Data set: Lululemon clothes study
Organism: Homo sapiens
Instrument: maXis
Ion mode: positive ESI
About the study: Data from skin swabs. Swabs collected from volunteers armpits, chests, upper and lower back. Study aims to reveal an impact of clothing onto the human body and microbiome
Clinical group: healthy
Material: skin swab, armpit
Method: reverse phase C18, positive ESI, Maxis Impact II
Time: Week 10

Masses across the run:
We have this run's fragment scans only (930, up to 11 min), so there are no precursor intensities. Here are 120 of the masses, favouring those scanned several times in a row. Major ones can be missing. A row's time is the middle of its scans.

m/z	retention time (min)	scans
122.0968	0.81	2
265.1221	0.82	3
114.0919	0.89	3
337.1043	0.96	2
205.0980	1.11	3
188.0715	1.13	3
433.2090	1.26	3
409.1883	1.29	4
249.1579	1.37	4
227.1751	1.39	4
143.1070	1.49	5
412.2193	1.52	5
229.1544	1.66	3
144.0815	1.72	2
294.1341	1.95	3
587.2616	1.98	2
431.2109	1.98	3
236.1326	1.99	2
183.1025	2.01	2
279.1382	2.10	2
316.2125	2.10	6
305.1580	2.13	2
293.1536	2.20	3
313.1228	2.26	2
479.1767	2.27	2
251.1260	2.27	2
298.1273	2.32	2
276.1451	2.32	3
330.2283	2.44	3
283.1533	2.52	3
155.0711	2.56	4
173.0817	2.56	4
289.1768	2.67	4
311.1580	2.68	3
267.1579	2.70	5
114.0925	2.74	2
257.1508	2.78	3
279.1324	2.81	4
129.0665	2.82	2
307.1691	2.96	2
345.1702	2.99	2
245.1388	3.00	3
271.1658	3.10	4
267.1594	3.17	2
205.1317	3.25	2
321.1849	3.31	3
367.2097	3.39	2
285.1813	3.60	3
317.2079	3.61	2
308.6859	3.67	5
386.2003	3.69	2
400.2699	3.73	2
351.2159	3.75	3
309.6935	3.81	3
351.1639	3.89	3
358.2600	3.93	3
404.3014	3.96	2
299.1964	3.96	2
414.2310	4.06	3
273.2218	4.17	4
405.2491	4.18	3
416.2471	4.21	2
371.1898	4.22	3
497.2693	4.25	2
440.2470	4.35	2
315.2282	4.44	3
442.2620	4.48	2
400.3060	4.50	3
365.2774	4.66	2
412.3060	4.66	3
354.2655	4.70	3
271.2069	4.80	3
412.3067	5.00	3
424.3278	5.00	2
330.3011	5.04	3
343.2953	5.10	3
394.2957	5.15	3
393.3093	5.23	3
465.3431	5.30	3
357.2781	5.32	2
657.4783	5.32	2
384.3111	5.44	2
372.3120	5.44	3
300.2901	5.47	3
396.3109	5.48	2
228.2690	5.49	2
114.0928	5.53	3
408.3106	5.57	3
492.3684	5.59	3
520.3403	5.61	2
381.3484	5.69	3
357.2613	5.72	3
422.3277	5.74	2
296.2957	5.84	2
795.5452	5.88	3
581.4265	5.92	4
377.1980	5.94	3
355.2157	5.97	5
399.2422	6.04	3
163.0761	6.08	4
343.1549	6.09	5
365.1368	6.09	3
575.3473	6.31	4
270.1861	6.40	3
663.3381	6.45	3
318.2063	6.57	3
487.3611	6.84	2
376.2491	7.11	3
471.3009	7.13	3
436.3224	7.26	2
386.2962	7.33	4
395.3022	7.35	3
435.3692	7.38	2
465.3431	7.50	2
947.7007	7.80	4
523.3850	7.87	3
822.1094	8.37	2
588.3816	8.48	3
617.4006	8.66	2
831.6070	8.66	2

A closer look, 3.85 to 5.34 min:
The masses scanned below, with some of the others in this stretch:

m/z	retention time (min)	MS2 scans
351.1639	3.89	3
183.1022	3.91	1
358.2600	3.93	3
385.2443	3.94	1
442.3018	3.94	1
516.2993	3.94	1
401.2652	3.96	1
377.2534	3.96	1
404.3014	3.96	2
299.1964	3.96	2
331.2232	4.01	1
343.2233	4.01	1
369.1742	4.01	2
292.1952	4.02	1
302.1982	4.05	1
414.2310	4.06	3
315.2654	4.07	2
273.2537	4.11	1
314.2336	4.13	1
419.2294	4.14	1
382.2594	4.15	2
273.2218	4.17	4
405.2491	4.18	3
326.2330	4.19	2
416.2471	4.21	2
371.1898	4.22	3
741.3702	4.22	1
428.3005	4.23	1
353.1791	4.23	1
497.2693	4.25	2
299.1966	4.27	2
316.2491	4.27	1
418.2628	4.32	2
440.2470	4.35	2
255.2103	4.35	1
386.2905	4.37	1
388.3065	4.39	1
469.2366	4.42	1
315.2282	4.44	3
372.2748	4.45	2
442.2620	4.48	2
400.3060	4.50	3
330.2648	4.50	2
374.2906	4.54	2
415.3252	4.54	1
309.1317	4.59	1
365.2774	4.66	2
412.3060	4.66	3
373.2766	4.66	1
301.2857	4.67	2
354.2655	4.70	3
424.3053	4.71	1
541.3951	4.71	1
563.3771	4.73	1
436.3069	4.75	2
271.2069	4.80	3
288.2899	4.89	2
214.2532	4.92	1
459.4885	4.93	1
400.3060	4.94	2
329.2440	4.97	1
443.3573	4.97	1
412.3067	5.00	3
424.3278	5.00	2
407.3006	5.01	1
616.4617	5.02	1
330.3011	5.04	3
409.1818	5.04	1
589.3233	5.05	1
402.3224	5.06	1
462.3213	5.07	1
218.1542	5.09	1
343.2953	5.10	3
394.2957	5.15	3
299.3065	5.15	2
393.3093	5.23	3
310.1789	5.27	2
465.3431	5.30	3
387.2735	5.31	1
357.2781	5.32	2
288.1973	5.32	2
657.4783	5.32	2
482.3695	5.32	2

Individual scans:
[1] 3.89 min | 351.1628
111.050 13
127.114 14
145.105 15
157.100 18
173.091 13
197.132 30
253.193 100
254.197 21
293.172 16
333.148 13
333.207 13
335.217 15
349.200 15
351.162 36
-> Ion formula probably C19H27O4S+.
Peak formulas, by exact mass: m/z 145.105 C8H17S+ | m/z 157.100 C12H13+ | m/z 197.132 C15H17+ | m/z 253.193 C19H25+ (loss of H2O4S) | m/z 293.172 C17H25O4+ (loss of C2H2S) | m/z 351.162 C19H27O4S+ (precursor)

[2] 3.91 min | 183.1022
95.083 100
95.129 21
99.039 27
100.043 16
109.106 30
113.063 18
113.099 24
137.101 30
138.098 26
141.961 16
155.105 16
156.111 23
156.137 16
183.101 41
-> The ion is C10H15O3+. This scan alone may not settle the call. Much of the strong signal is not assigned to this ion.

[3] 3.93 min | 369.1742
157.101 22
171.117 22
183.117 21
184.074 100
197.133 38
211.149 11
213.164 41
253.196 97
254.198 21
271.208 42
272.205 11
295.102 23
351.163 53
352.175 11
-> Level 4: C19H28O5S | [M+H]+.
Peak formulas, by exact mass: m/z 157.101 C12H13+ | m/z 171.117 C13H15+ | m/z 183.117 C14H15+ | m/z 197.133 C15H17+ | m/z 211.149 C16H19+ | m/z 213.164 C16H21+ | m/z 253.196 C16H29S+ | m/z 271.208 C19H27O+ (loss of H2O4S) | m/z 295.102 C15H19O4S+ (loss of C4H10O) | m/z 351.163 C19H27O4S+ (loss of H2O)

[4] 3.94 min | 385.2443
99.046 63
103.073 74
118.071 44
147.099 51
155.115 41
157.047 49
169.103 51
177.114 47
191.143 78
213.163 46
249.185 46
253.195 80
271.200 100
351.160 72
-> Ion formula probably C17H37O9+. This scan alone may not settle the call.

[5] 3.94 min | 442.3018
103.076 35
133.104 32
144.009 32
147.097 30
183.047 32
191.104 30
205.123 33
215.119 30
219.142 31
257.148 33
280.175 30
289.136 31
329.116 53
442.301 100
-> Ion formula probably C20H44NO9+. The call may need more than this one scan. Much of the strong signal is not assigned to this ion.

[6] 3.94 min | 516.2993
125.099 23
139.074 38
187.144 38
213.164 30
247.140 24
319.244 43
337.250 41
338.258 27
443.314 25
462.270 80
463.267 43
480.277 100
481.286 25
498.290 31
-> Tentatively Taurocholic acid, CC(CCC(=O)NCCS(=O)(=O)O)C1CCC2C3C(O)CC4CC(O)CCC4(C)C3CC(O)C12C or a related isomer (C26H45NO7S, [M+H]+). Likely class: Steroids and steroid derivatives.
Peak formulas, by exact mass: m/z 139.074 C8H11O2+ | m/z 213.164 C16H21+ | m/z 337.250 C24H33O+ | m/z 462.270 C26H40NO4S+ (loss of 3 H2O) | m/z 480.277 C26H42NO5S+ (loss of 2 H2O) | m/z 498.290 C26H44NO6S+ (loss of H2O)

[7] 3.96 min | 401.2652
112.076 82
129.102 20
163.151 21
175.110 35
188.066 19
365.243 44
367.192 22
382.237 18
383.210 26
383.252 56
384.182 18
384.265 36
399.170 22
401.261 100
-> Ranked ion formulas (unconfirmed): C20H37N2O6+ 0.51. The first would be C20H36N2O6 as [M+H]+. If C20H37N2O6+: assigned product ions: 383.252 C20H35N2O5+, 365.243 C20H33N2O4+, 175.110 C12H15O+, 129.102 C6H13N2O+, 112.076 C6H10NO+. Neutral losses: H2O to 383.252, 2 H2O to 365.243.

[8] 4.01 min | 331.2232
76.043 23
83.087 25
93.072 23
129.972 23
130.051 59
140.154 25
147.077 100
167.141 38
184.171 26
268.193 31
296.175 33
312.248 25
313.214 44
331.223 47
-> Likely formula C16H30N2O5 ([M+H]+, ion C16H31N2O5+). Likely class: Carboxylic acids and derivatives. This scan alone may not settle the call.
Peak formulas, by exact mass: m/z 83.087 C6H11+ | m/z 93.072 C7H9+ | m/z 130.051 C5H8NO3+ | m/z 147.077 C5H11N2O3+ | m/z 167.141 C11H19O+ | m/z 184.171 C11H22NO+ | m/z 268.193 C15H26NO3+ (loss of CH5NO2) | m/z 313.214 C16H29N2O4+ (loss of H2O) | m/z 331.223 C16H31N2O5+ (precursor)

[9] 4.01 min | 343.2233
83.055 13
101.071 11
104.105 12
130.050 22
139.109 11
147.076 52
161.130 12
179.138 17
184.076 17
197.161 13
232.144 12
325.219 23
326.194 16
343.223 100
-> Neutral losses: NH3 to 326.194. Low-mass fragments fit 104.105 C5H14NO+, 101.071 C4H9N2O+. Often a marker: 104.105 (choline); isomers are possible.

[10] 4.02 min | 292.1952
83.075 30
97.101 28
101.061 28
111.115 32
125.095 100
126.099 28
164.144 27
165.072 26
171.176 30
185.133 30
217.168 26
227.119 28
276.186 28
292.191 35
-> Low-mass fragments fit 171.176 C11H23O+, 164.144 C11H18N+, 111.115 C8H15+, 97.101 C7H13+.

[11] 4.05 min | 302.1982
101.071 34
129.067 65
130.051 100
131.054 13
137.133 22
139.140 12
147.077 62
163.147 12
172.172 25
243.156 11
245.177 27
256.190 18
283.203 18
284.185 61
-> Ion formula probably C15H28NO5+.
Candidates for C15H27NO5 [M+H]+, with the chance of each: Glu-C10:0, CCCCCCCCCC(=O)NC(CCC(=O)O)C(=O)O, p=14% | not listed, p=86%
Peak formulas, by exact mass: m/z 130.051 C5H8NO3+ | m/z 137.133 C10H17+ | m/z 163.147 C12H19+ | m/z 172.172 C10H22NO+ | m/z 243.156 C13H23O4+ (loss of C2H5NO) | m/z 245.177 C13H25O4+ (loss of C2H3NO) | m/z 256.190 C14H26NO3+ (loss of CH2O2) | m/z 284.185 C15H26NO4+ (loss of H2O)

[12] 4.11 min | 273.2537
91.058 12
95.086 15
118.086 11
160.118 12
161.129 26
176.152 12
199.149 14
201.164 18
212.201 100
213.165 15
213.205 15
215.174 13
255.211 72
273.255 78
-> Ion formula probably C15H33N2O2+. This scan alone may not settle the call.
Peak formulas, by exact mass: m/z 95.086 C7H11+ | m/z 118.086 C5H12NO2+ | m/z 161.129 C7H17N2O2+ | m/z 212.201 C13H26NO+ (loss of C2H7NO) | m/z 215.174 C11H23N2O2+ (loss of C4H10) | m/z 273.255 C15H33N2O2+ (precursor)

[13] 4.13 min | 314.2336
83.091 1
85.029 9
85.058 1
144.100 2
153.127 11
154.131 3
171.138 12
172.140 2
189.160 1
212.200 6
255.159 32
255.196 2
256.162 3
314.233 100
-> The ion is C17H32NO4+. Likely class: Fatty Acyls.
Peak formulas, by exact mass: m/z 85.029 C4H5O2+ | m/z 144.100 C7H14NO2+ | m/z 153.127 C10H17O+ | m/z 171.138 C10H19O2+ | m/z 212.200 C13H26NO+ | m/z 255.159 C14H23O4+ (loss of C3H9N) | m/z 255.196 C15H27O3+ (loss of C2H5NO) | m/z 314.233 C17H32NO4+ (precursor)

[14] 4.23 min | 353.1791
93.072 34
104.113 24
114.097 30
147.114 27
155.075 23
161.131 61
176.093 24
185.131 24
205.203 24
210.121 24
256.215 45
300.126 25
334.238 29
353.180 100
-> Ion formula probably C19H29O4S+. This ion alone may not settle the call. Much of the strong signal is not assigned to this ion.

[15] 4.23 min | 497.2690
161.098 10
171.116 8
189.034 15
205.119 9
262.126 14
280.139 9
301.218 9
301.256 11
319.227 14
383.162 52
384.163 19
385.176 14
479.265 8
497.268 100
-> Tentatively LTD4, CCCCCC=CCC=CC=CC=CC(SCC(N)C(=O)NCC(=O)O)C(O)CCCC(=O)O or a related isomer (C25H40N2O6S, [M+H]+). This scan alone may not settle the call.
Peak formulas, by exact mass: m/z 161.098 C11H13O+ | m/z 171.116 C13H15+ | m/z 205.119 C8H17N2O4+ | m/z 280.139 C15H22NO2S+ | m/z 383.162 C18H27N2O5S+ | m/z 385.176 C18H29N2O5S+ | m/z 497.268 C25H41N2O6S+ (precursor)

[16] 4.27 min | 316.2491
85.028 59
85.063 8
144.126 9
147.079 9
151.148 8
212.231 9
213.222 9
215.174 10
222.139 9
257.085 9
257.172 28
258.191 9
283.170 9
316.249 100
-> [M+H]+ of CAR 10:0, C17H33NO4 (rule-based lipid annotation).
Peak formulas, by exact mass: m/z 85.028 C4H5O2+ | m/z 85.063 C5H9O+ | m/z 147.079 C10H11O+ | m/z 151.148 C11H19+ | m/z 213.222 C14H29O+ | m/z 257.172 C14H25O4+ (loss of C3H9N) | m/z 316.249 C17H34NO4+ (precursor)

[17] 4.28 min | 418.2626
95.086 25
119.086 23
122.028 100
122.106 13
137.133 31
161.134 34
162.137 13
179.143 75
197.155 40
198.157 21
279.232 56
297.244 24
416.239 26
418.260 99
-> Likely formula C21H39NO5S ([M+H]+, ion C21H40NO5S+).
Peak formulas, by exact mass: m/z 95.086 C7H11+ | m/z 119.086 C9H11+ | m/z 122.028 C3H8NO2S+ | m/z 137.133 C10H17+ | m/z 161.134 C12H17+ | m/z 179.143 C12H19O+ | m/z 197.155 C12H21O2+ | m/z 279.232 C18H31O2+ | m/z 297.244 C18H33O3+ | m/z 418.260 C21H40NO5S+ (precursor)

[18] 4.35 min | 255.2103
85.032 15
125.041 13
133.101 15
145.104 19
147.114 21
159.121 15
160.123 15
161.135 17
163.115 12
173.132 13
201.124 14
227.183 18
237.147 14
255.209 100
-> Ion formula probably C19H27+. This ion alone may not settle the call. Much of the strong signal is not assigned to this ion.

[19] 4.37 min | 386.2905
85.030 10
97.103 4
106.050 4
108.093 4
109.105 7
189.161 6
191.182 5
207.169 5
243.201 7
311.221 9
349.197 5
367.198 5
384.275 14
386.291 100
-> Ion formula probably C21H40NO5+.

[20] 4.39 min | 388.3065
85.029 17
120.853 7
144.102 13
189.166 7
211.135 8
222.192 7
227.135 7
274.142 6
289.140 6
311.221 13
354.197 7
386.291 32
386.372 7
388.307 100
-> CAR 14:0;O, C21H41NO5, [M+H]+; acylcarnitine by its class-specific fragments.
Peak formulas, by exact mass: m/z 85.029 C4H5O2+ | m/z 144.102 C7H14NO2+ | m/z 189.166 C14H21+ | m/z 311.221 C18H31O4+ | m/z 388.307 C21H42NO5+ (precursor)

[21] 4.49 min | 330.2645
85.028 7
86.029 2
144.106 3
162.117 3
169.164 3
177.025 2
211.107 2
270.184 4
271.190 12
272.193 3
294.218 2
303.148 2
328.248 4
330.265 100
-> Ion formula probably C18H36NO4+.

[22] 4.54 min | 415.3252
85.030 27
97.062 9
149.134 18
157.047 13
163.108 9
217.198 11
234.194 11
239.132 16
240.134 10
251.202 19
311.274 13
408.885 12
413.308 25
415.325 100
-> Low-mass fragments fit 149.134 C11H17+, 85.030 C4H5O2+.

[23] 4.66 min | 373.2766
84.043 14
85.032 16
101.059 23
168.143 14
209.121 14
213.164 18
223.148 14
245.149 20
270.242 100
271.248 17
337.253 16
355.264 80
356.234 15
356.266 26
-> Ion formula probably C24H37O3+. This scan alone may not settle the call. Much of the strong signal is not assigned to this ion.

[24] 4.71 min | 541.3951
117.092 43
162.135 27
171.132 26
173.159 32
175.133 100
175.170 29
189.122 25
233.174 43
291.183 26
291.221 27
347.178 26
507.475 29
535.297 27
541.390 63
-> Ion formula probably C27H57O10+. This scan alone may not settle the call. Much of the strong signal is not assigned to this ion.

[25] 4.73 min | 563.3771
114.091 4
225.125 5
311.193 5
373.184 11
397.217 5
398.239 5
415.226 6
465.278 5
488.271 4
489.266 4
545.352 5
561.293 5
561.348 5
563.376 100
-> Ion formula probably C27H56NaO10+. This ion alone may not settle the call.

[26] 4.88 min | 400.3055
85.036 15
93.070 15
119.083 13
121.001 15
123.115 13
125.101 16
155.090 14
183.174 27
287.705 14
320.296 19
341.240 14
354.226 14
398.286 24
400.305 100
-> Ion formula probably C22H42NO5+.

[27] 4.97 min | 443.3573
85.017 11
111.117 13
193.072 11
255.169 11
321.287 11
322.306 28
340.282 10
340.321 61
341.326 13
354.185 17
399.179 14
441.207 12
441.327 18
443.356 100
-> Low-mass fragments fit 111.117 C8H15+.

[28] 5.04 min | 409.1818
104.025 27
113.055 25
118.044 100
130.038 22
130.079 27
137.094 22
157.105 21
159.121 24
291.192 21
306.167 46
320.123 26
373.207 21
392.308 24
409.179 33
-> Neutral losses: HCl to 373.207.

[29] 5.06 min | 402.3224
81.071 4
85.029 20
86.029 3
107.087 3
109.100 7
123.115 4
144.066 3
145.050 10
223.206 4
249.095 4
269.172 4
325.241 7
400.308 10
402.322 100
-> Low-mass fragments fit 107.087 C8H11+, 81.071 C6H9+.

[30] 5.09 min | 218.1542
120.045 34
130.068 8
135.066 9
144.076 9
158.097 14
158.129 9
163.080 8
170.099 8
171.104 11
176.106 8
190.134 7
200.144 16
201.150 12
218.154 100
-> Likely formula C14H19NO ([M+H]+, ion C14H20NO+).

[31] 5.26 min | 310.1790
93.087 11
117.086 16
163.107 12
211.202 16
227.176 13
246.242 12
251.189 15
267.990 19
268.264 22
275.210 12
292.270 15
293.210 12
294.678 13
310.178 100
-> Ion formula probably C18H25NNaO2+. This ion alone may not settle the call.

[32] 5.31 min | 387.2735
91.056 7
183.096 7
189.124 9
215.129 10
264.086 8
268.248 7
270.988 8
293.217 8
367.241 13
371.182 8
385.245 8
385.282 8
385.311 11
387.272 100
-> Ion formula probably C19H40NaO6+. This ion alone may not settle the call.

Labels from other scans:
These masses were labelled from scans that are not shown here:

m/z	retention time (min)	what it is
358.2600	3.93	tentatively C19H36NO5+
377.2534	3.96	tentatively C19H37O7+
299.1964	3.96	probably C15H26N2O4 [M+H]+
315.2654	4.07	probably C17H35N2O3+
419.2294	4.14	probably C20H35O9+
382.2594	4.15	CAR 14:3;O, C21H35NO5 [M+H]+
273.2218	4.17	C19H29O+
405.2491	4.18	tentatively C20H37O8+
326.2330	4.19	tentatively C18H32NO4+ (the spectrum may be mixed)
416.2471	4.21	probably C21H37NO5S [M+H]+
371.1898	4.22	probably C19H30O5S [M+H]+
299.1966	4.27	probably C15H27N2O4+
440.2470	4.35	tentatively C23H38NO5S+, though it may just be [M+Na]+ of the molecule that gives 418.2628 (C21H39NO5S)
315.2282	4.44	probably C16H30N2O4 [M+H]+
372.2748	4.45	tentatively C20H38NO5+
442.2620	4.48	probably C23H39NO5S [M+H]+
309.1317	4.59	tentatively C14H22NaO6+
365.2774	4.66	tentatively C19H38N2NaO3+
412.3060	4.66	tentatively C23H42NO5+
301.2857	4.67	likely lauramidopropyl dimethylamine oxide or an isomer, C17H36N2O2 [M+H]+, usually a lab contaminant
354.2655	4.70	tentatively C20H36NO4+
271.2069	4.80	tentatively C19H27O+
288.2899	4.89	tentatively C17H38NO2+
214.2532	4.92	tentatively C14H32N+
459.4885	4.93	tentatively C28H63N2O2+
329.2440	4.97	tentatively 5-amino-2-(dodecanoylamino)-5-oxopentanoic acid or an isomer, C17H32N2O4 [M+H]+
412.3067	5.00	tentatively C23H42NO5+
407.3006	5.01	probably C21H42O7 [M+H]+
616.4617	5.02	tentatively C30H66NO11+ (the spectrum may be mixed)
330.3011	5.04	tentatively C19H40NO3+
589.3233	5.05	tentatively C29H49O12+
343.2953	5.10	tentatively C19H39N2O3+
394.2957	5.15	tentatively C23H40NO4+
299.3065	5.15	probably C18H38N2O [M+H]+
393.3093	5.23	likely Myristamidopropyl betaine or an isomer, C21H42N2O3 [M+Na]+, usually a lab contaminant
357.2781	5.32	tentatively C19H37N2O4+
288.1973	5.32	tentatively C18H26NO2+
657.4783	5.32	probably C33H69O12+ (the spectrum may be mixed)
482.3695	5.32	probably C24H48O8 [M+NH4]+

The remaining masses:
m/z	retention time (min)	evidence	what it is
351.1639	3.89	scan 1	tentatively C19H27O4S+
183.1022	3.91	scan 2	probably C10H15O3+ (the spectrum may be mixed)
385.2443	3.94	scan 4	tentatively C17H37O9+
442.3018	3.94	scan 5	tentatively C20H44NO9+ (the spectrum may be mixed)
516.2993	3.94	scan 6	tentatively Taurocholic acid or an isomer, C26H45NO7S [M+H]+
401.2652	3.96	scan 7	unassigned
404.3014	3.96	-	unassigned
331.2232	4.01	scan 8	probably C16H30N2O5 [M+H]+
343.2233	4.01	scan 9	unassigned
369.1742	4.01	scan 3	probably C19H28O5S [M+H]+
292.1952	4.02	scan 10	unassigned
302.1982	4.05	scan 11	tentatively C15H28NO5+
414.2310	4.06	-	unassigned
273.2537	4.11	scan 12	tentatively C15H33N2O2+
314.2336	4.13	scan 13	C17H32NO4+
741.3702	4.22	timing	probably [2M+H]+ of the molecule that gives 371.1898 (C19H30O5S)
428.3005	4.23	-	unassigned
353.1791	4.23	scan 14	tentatively C19H29O4S+ (the spectrum may be mixed)
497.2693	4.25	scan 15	tentatively LTD4 or an isomer, C25H40N2O6S [M+H]+
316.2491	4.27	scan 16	CAR 10:0, C17H33NO4 [M+H]+
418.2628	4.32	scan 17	probably C21H39NO5S [M+H]+
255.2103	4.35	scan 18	tentatively C19H27+ (the spectrum may be mixed)
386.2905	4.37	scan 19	tentatively C21H40NO5+
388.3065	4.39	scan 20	CAR 14:0;O, C21H41NO5 [M+H]+
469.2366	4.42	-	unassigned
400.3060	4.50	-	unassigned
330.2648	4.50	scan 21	tentatively C18H36NO4+
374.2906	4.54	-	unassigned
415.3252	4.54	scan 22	unassigned
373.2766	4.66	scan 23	tentatively C24H37O3+ (the spectrum may be mixed)
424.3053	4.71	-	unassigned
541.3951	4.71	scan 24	tentatively C27H57O10+ (the spectrum may be mixed)
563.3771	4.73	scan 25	tentatively C27H56NaO10+
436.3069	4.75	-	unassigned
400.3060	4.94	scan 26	tentatively C22H42NO5+
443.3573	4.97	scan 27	unassigned
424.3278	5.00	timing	probably [M+NH4]+ of the molecule that gives 407.3006 (C21H42O7)
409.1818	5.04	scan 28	unassigned
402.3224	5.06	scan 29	unassigned
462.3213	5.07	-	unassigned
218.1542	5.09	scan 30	probably C14H19NO [M+H]+
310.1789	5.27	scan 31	tentatively C18H25NNaO2+
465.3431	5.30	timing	probably [M+H]+ of the molecule that gives 482.3695 (C24H48O8)
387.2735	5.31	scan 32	tentatively C19H40NaO6+

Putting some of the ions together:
- At 4.22 min, 2 masses probably come from one molecule, C19H30O5S: 371.1898 [M+H]+ and 741.3702 [2M+H]+.
- At 5.01 min, 2 masses probably come from one molecule, C21H42O7: 407.3006 [M+H]+ and 424.3278 [M+NH4]+.
- At 5.32 min, 2 masses probably come from one molecule, C24H48O8: 482.3695 [M+NH4]+ and 465.3431 [M+H]+.